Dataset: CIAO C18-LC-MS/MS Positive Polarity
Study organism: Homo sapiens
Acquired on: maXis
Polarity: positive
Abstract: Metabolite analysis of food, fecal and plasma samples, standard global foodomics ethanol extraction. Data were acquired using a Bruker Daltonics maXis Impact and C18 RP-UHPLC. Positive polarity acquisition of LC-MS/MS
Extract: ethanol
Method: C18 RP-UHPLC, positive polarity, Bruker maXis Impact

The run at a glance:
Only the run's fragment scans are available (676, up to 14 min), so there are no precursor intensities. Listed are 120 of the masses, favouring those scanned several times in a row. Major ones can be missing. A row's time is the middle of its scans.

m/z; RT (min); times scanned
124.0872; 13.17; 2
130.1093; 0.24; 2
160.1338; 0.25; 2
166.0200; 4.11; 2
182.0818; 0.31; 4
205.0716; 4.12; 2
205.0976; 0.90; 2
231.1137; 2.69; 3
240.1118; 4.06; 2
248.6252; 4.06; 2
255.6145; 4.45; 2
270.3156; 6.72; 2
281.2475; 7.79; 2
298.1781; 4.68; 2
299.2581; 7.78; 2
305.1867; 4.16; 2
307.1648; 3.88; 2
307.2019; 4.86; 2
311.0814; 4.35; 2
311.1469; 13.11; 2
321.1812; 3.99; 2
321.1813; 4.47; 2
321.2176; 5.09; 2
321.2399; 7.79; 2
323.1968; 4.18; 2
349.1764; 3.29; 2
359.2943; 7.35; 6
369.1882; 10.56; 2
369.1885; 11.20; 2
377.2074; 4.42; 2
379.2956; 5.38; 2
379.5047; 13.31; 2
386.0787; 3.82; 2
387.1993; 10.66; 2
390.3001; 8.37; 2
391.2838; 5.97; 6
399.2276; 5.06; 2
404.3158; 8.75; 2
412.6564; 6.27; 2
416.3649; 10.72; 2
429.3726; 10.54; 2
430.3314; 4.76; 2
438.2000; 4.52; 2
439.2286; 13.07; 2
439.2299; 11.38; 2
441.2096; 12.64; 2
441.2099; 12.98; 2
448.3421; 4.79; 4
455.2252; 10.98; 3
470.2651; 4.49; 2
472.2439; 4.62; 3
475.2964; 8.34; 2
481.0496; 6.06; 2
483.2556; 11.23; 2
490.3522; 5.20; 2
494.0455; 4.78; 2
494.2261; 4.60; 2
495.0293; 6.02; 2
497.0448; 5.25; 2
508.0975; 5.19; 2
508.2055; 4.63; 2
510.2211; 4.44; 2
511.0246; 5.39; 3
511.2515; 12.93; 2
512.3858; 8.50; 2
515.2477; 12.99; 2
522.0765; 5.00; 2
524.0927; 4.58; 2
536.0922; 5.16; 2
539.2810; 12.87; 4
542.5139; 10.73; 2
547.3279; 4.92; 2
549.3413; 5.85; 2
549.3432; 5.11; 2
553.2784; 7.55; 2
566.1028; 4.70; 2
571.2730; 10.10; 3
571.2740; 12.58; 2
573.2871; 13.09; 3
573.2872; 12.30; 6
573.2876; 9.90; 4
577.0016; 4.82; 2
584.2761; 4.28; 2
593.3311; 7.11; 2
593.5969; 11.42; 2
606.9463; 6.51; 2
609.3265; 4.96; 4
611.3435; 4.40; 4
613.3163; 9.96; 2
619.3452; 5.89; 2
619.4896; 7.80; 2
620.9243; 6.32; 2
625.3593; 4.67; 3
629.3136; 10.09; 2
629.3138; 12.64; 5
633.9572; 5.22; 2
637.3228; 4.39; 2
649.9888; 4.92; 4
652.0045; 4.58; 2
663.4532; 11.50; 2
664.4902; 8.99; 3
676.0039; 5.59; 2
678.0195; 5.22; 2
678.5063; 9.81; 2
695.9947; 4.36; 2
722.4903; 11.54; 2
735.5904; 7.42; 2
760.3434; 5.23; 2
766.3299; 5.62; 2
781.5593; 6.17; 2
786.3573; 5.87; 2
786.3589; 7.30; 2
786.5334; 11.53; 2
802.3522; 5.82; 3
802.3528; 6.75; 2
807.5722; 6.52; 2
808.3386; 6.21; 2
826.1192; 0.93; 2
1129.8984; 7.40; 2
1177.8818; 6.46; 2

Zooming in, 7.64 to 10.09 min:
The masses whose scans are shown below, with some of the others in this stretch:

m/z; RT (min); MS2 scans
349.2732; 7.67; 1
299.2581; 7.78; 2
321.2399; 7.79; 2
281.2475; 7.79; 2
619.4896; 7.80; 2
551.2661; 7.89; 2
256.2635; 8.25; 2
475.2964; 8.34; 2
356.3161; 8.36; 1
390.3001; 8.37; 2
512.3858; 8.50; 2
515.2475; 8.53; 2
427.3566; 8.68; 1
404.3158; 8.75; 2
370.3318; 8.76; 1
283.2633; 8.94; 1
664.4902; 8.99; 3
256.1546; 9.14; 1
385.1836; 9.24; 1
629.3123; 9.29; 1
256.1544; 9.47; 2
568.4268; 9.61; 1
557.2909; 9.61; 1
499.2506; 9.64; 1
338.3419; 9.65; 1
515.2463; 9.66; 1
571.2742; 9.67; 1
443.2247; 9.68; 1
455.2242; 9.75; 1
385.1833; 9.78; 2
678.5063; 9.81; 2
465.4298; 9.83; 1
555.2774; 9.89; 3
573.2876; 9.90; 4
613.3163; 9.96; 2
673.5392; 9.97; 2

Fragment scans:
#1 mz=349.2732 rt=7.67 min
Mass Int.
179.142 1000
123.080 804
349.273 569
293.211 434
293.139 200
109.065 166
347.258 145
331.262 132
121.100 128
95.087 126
Ion formula C22H37O3+; adduct and structure open. Estimated probability 0.93.
Peak assignments: m/z 349.273 precursor; m/z 331.262 C22H35O2+ (H2O lost); m/z 293.211 C18H29O3+ (C4H8 lost); m/z 179.142 C12H19O+; m/z 121.100 C9H13+; m/z 109.065 C7H9O+; m/z 95.087 C7H11+

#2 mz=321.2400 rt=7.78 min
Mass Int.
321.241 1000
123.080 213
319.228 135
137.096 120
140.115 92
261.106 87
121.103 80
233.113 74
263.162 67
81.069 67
Ion formula C18H34NaO3+; adduct and structure open. Another ion of the same compound would help confirm this.

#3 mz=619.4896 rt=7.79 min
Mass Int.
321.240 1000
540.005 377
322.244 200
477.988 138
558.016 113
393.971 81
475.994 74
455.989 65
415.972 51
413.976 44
Ion formula C36H68NaO6+; adduct and structure open. Estimated probability 0.90.
Peak assignments: m/z 321.240 C18H34NaO3+

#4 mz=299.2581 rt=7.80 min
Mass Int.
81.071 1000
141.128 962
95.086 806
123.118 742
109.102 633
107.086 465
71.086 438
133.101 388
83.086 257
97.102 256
[M+H]+ of C18H34O3; best candidate, uncertain: 10-Oxooctadecanoic acid, CCCCCCCCC(=O)CCCCCCCCC(=O)O. Estimated probability 0.65. Likely class: Fatty Acyls.
Peak assignments: m/z 141.128 C9H17O+; m/z 133.101 C10H13+; m/z 123.118 C9H15+; m/z 109.102 C8H13+; m/z 107.086 C8H11+; m/z 97.102 C7H13+; m/z 95.086 C7H11+; m/z 83.086 C6H11+; m/z 81.071 C6H9+; m/z 71.086 C5H11+
Chance of each structure for C18H34O3 [M+H]+: 10-Oxooctadecanoic acid, CCCCCCCCC(=O)CCCCCCCCC(=O)O, p=65%; not listed, p=35%

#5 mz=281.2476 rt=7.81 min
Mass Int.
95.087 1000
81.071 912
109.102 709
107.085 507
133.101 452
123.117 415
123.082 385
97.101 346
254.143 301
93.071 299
Elutes with scan 4, and together they fit one molecule, C18H34O3, as [M+H]+ there and [M+H-H2O]+ here. So this ion is probably C18H33O2+.
Peak assignments: m/z 133.101 C10H13+; m/z 123.117 C9H15+; m/z 109.102 C8H13+; m/z 107.085 C8H11+; m/z 97.101 C7H13+; m/z 95.087 C7H11+; m/z 93.071 C7H9+; m/z 81.071 C6H9+

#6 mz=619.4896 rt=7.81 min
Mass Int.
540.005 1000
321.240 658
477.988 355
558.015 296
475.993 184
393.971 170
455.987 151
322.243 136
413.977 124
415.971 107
Comes out with scan 4, and together they fit one molecule, C18H34O3, as [M+H]+ there and [2M+Na]+ here. So this ion is probably C36H68NaO6+.

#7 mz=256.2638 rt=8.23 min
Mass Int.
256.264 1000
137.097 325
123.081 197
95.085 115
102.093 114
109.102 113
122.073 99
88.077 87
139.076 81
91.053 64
Ion formula C16H34NO+; adduct and structure open.

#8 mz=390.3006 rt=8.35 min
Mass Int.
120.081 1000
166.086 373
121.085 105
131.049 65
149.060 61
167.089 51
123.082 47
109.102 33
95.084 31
C24H39NO3, seen as [M+H]+. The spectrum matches Phe-C15:0, C(CCCC)CCCCCCCCCC(=O)NC(Cc1ccccc1)C(=O)O (MSI level 2). Chain, branch and double-bond positions are not determined.
Peak assignments: m/z 166.086 C9H12NO2+; m/z 149.060 C9H9O2+; m/z 131.049 C9H7O+; m/z 120.081 C8H10N+; m/z 109.102 C8H13+

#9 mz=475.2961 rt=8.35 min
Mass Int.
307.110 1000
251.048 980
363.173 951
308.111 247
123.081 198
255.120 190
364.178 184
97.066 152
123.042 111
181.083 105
[M+H]+ of C28H43O4P; best candidate, uncertain: bis(2,4-ditert-butylphenyl) hydrogen phosphate, CC(C)(C)c1ccc(OP(=O)(O)Oc2ccc(C(C)(C)C)cc2C(C)(C)C)c(C(C)(C)C)c1. Estimated probability 0.66. Likely class: Organic phosphoric acids and derivatives.
Peak assignments: m/z 363.173 C20H28O4P+; m/z 307.110 C16H20O4P+; m/z 251.048 C12H12O4P+; m/z 97.066 C6H9O+
Chance of each structure for C28H43O4P [M+H]+: bis(2,4-ditert-butylphenyl) hydrogen phosphate, CC(C)(C)c1ccc(OP(=O)(O)Oc2ccc(C(C)(C)C)cc2C(C)(C)C)c(C(C)(C)C)c1, p=66%; not listed, p=34%

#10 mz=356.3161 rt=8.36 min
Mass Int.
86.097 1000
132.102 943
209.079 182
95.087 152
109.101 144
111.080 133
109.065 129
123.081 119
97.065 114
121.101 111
C21H42NO3+; most likely C21H41NO3 as [M+H]+. No structure assigned. Estimated probability 0.99. Likely class: Carboxylic acids and derivatives.
Peak assignments: m/z 132.102 C6H14NO2+; m/z 121.101 C9H13+; m/z 111.080 C7H11O+; m/z 109.101 C8H13+; m/z 109.065 C7H9O+; m/z 97.065 C6H9O+; m/z 95.087 C7H11+; m/z 86.097 C5H12N+
Chance of each structure for C21H41NO3 [M+H]+: 3-methyl-2-(pentadecanoylamino)pentanoic acid, CCCCCCCCCCCCCCC(=O)NC(C(=O)O)C(C)CC, p=11%; 4-methyl-2-(pentadecanoylamino)pentanoic acid, CCCCCCCCCCCCCCC(=O)NC(CC(C)C)C(=O)O (in silico), p=5%; not listed, p=84%

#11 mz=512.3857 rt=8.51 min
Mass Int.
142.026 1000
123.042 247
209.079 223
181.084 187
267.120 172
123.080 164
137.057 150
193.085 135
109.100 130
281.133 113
Best ion formula, uncertain: C29H55NO4P+.

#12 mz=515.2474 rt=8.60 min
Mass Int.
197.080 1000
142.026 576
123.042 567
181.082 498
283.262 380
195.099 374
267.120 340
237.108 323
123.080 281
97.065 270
Best ion formula, uncertain: C21H35N6O9+. The call may need more than this one scan. Estimated probability 0.57.
Peak assignments: m/z 181.082 C5H13N2O5+; m/z 142.026 C4H4N3O3+; m/z 97.065 C6H9O+

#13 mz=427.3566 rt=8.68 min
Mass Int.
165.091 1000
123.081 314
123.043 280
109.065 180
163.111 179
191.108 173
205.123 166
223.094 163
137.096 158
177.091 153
Best ion formula, uncertain: C29H47O2+. Estimated probability 0.69.
Peak assignments: m/z 205.123 C13H17O2+; m/z 191.108 C12H15O2+; m/z 177.091 C11H13O2+; m/z 165.091 C10H13O2+; m/z 163.111 C11H15O+; m/z 137.096 C9H13O+; m/z 109.065 C7H9O+
Chance of each structure for C29H46O2 [M+H]+: CC(C)=CCCC(C)=CCCC(C)CCCC1(C)CCc2c(C)c(O)c(C)c(C)c2O1, p=45%; CC(C)=CCCC(C)=CCCC(C)=CCCC(C)CCc1c(C)c(O)c(C)c(C)c1O, p=4%; not listed, p=51%

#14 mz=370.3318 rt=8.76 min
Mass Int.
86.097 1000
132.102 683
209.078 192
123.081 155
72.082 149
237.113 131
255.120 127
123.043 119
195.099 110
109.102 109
Ion formula C22H44NO3+; adduct and structure open. Estimated probability 0.99.
Peak assignments: m/z 132.102 C6H14NO2+; m/z 109.102 C8H13+; m/z 86.097 C5H12N+

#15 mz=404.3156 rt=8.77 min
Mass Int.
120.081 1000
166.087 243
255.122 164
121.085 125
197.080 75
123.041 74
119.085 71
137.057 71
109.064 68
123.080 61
Candidate ion formulas, none certain: C25H42NO3+, score 0.70. The first would be C25H41NO3 as [M+H]+. Assuming C25H42NO3+: assigned product ions: 166.087 C9H12NO2+, 120.081 C8H10N+, 119.085 C9H11+, 109.064 C7H9O+. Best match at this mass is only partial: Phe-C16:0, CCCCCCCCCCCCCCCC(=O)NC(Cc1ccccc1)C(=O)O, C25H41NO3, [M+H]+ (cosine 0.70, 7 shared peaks).

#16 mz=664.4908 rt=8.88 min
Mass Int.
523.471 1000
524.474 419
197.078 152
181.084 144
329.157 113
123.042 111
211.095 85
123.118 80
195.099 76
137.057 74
Fragments are those of a phosphatidylethanolamine. Mass fits PE 30:0, C35H70NO8P, as [M+H]+. Only the total of carbons and double bonds is known.
Peak assignments: m/z 523.471 C33H63O4+; m/z 123.118 C9H15+

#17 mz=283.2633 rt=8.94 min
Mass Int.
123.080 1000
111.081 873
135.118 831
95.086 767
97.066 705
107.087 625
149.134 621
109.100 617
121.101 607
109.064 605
C18H35O2+; most likely C18H34O2 as [M+H]+. No structure assigned. Estimated probability 0.84.
Peak assignments: m/z 135.118 C10H15+; m/z 121.101 C9H13+; m/z 111.081 C7H11O+; m/z 109.064 C7H9O+; m/z 97.066 C6H9O+; m/z 95.086 C7H11+

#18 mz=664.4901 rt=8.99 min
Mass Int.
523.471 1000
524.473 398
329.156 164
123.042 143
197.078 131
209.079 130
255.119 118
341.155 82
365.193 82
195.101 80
phosphatidylethanolamine; PE 30:0; C35H70NO8P; [M+H]+. Sum composition; the individual chains are not resolved.
Peak assignments: m/z 523.471 C33H63O4+; m/z 195.101 C11H15O3+

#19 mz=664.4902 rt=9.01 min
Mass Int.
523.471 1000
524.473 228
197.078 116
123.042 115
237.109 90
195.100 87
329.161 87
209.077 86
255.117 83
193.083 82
Lipid: PE 30:0 (C35H70NO8P, [M+H]+).
Peak assignments: m/z 523.471 C33H63O4+

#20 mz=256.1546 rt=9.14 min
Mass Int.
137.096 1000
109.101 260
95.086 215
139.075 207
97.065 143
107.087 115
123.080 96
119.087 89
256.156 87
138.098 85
Ion formula C13H22NO4+; adduct and structure open. Estimated probability 0.97.
Peak assignments: m/z 256.156 precursor; m/z 139.075 C8H11O2+; m/z 137.096 C9H13O+; m/z 119.087 C9H11+; m/z 109.101 C8H13+; m/z 107.087 C8H11+; m/z 97.065 C6H9O+; m/z 95.086 C7H11+

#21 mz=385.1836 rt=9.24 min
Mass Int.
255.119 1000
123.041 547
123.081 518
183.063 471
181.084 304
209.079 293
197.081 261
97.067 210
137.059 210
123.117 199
Low-mass fragments fit 123.117 C9H15+. Candidate ion formulas, none certain: C17H30NaO8+, score 0.14. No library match.

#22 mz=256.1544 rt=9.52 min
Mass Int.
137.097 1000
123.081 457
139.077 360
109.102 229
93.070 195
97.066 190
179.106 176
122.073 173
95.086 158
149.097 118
Ion formula C13H22NO4+; adduct and structure open. Estimated probability 0.97.
Peak assignments: m/z 179.106 C11H15O2+ (C2H7NO2 lost); m/z 149.097 C10H13O+; m/z 139.077 C8H11O2+; m/z 137.097 C9H13O+; m/z 109.102 C8H13+; m/z 97.066 C6H9O+; m/z 95.086 C7H11+; m/z 93.070 C7H9+

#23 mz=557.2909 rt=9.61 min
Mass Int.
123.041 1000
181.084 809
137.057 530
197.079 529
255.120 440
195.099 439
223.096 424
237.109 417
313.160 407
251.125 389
Candidate ion formulas, none certain: C26H46NaO11+, score 0.10. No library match.

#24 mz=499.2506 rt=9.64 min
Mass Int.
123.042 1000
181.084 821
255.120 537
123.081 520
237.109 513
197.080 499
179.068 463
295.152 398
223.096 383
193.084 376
Best ion formula, uncertain: C23H40NaO10+. Estimated probability 0.56.
Peak assignments: m/z 295.152 C14H24NaO5+; m/z 255.120 C11H20NaO5+; m/z 237.109 C11H18NaO4+; m/z 193.084 C9H14NaO3+; m/z 181.084 C8H14NaO3+; m/z 179.068 C8H12NaO3+

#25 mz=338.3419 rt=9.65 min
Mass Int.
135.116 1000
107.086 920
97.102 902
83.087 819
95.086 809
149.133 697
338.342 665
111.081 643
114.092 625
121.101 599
C22H44NO+; most likely C22H43NO as [M+H]+. No structure assigned. Estimated probability 0.95. Likely class: Fatty Acyls.
Peak assignments: m/z 338.342 precursor; m/z 149.133 C11H17+; m/z 135.116 C10H15+; m/z 121.101 C9H13+; m/z 114.092 C6H12NO+; m/z 111.081 C7H11O+; m/z 107.086 C8H11+; m/z 97.102 C7H13+; m/z 95.086 C7H11+; m/z 83.087 C6H11+

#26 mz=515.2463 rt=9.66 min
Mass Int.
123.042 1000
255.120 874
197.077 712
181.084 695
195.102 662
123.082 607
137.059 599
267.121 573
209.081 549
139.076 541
Best ion formula, uncertain: C23H40NaO11+. A better scan would help confirm this. Estimated probability 0.52.
Peak assignments: m/z 267.121 C12H20NaO5+; m/z 255.120 C11H20NaO5+; m/z 195.102 C11H15O3+; m/z 181.084 C8H14NaO3+; m/z 139.076 C8H11O2+

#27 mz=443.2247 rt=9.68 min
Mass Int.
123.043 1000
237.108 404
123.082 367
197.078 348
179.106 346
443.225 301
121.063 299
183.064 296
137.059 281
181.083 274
Best ion formula, uncertain: C20H36NaO9+. A better scan would help confirm this. Estimated probability 0.72.
Peak assignments: m/z 443.225 precursor; m/z 181.083 C8H14NaO3+; m/z 179.106 C9H16NaO2+; m/z 121.063 C6H10NaO+

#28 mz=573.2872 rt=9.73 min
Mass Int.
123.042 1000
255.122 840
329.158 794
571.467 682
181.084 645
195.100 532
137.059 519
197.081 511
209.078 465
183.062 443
No formula scored well. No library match.

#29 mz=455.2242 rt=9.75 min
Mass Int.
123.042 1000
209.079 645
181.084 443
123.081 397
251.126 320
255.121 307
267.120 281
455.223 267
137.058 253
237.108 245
Best ion formula, uncertain: C21H36NaO9+. The call may need more than this one scan. Estimated probability 0.54.
Peak assignments: m/z 267.120 C12H20NaO5+; m/z 251.126 C12H20NaO4+; m/z 237.108 C11H18NaO4+; m/z 181.084 C8H14NaO3+

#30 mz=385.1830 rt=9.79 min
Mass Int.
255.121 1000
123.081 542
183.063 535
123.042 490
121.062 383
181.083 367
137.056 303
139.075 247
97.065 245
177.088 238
Candidate ion formulas, none certain: C17H30NaO8+, score 0.16. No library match.

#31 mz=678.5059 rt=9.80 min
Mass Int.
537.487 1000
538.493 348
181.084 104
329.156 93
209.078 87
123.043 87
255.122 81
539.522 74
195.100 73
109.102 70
phosphatidylethanolamine; PE 31:0; C36H72NO8P; [M+H]+. Only the total of carbons and double bonds is known.
Peak assignments: m/z 537.487 C34H65O4+; m/z 255.122 C13H19O5+; m/z 109.102 C8H13+

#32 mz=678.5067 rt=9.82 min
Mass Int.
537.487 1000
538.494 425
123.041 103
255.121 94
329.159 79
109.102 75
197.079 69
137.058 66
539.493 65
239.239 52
PE 31:0, C36H72NO8P, [M+H]+; phosphatidylethanolamine by its class-specific fragments. Sum composition; the individual chains are not resolved.
Peak assignments: m/z 537.487 C34H65O4+; m/z 255.121 C13H19O5+; m/z 239.239 C16H31O+; m/z 109.102 C8H13+

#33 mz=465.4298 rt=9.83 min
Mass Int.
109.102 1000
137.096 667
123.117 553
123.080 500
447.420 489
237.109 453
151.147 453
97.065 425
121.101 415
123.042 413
Best ion formula, uncertain: C30H57O3+. Estimated probability 0.66.
Peak assignments: m/z 447.420 C30H55O2+ (H2O lost); m/z 137.096 C9H13O+; m/z 123.117 C9H15+; m/z 121.101 C9H13+; m/z 109.102 C8H13+; m/z 97.065 C6H9O+

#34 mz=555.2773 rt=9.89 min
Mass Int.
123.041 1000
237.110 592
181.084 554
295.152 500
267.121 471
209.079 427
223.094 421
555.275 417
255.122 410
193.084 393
Candidate ion formulas, none certain: C26H44NaO11+, score 0.14. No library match.

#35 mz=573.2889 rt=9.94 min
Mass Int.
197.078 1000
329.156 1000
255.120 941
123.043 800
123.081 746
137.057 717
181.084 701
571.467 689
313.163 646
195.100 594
Candidate ion formulas, none certain: C26H46NaO12+, score 0.11. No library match.

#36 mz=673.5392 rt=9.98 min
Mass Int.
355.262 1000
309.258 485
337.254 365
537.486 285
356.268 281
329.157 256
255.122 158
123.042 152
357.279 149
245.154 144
Best ion formula, uncertain: C42H73O6+. Another ion of the same compound would help confirm this. Estimated probability 0.71.
Peak assignments: m/z 537.486 C34H65O4+; m/z 357.279 C24H37O2+; m/z 355.262 C24H35O2+; m/z 337.254 C24H33O+; m/z 309.258 C23H33+; m/z 255.122 C13H19O5+; m/z 245.154 C16H21O2+

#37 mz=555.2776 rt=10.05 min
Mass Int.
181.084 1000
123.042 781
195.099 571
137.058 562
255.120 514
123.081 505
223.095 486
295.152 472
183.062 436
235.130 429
No formula scored well. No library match.

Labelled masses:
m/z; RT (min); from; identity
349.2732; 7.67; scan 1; C22H37O3+
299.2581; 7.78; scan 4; tentatively 10-Oxooctadecanoic acid, C18H34O3 [M+H]+
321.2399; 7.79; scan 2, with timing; probably [M+Na]+ of the molecule that gives 299.2581 (tentatively 10-Oxooctadecanoic acid)
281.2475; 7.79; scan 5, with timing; probably [M+H-H2O]+ of the molecule that gives 299.2581 (tentatively 10-Oxooctadecanoic acid)
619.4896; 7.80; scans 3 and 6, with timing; probably [2M+Na]+ of the molecule that gives 299.2581 (tentatively 10-Oxooctadecanoic acid)
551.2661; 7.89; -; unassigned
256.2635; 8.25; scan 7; probably C16H34NO+
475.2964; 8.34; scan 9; tentatively bis(2,4-ditert-butylphenyl) hydrogen phosphate, C28H43O4P [M+H]+, usually a lab contaminant
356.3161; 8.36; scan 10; probably C21H41NO3 [M+H]+
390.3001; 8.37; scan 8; putatively Phe-C15:0 or an isomer, C24H39NO3 [M+H]+
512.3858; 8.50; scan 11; tentatively C29H55NO4P+
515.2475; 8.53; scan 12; tentatively C21H35N6O9+
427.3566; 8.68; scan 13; tentatively C29H47O2+
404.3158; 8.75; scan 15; unassigned
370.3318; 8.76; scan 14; C22H44NO3+
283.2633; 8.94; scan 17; probably C18H34O2 [M+H]+
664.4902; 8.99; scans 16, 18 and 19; PE 30:0, C35H70NO8P [M+H]+
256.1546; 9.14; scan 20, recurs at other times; C13H22NO4+ (perhaps background, or a peak's tail)
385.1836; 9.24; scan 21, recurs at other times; unassigned (perhaps background, or a peak's tail)
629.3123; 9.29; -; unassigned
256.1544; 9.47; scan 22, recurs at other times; C13H22NO4+ (perhaps background, or a peak's tail)
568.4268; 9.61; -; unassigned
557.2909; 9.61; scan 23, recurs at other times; unassigned (perhaps background, or a peak's tail)
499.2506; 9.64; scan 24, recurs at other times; tentatively C23H40NaO10+ (perhaps background, or a peak's tail)
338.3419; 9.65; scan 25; probably C22H43NO [M+H]+
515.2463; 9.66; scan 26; tentatively C23H40NaO11+
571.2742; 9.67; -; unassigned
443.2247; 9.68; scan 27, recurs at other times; tentatively C20H36NaO9+ (perhaps background, or a peak's tail)
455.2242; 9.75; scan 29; tentatively C21H36NaO9+
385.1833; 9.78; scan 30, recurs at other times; unassigned (perhaps background, or a peak's tail)
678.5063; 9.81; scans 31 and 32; PE 31:0, C36H72NO8P [M+H]+
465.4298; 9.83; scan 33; tentatively C30H57O3+
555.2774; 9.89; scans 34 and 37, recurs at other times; unassigned (perhaps background, or a peak's tail)
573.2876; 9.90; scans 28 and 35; unassigned
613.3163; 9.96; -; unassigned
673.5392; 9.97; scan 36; tentatively C42H73O6+

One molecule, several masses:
- At 7.78 min, 4 masses probably come from one molecule, tentatively 10-Oxooctadecanoic acid (C18H34O3): 299.2581 [M+H]+, 321.2399 [M+Na]+, 281.2475 [M+H-H2O]+ and 619.4896 [2M+Na]+.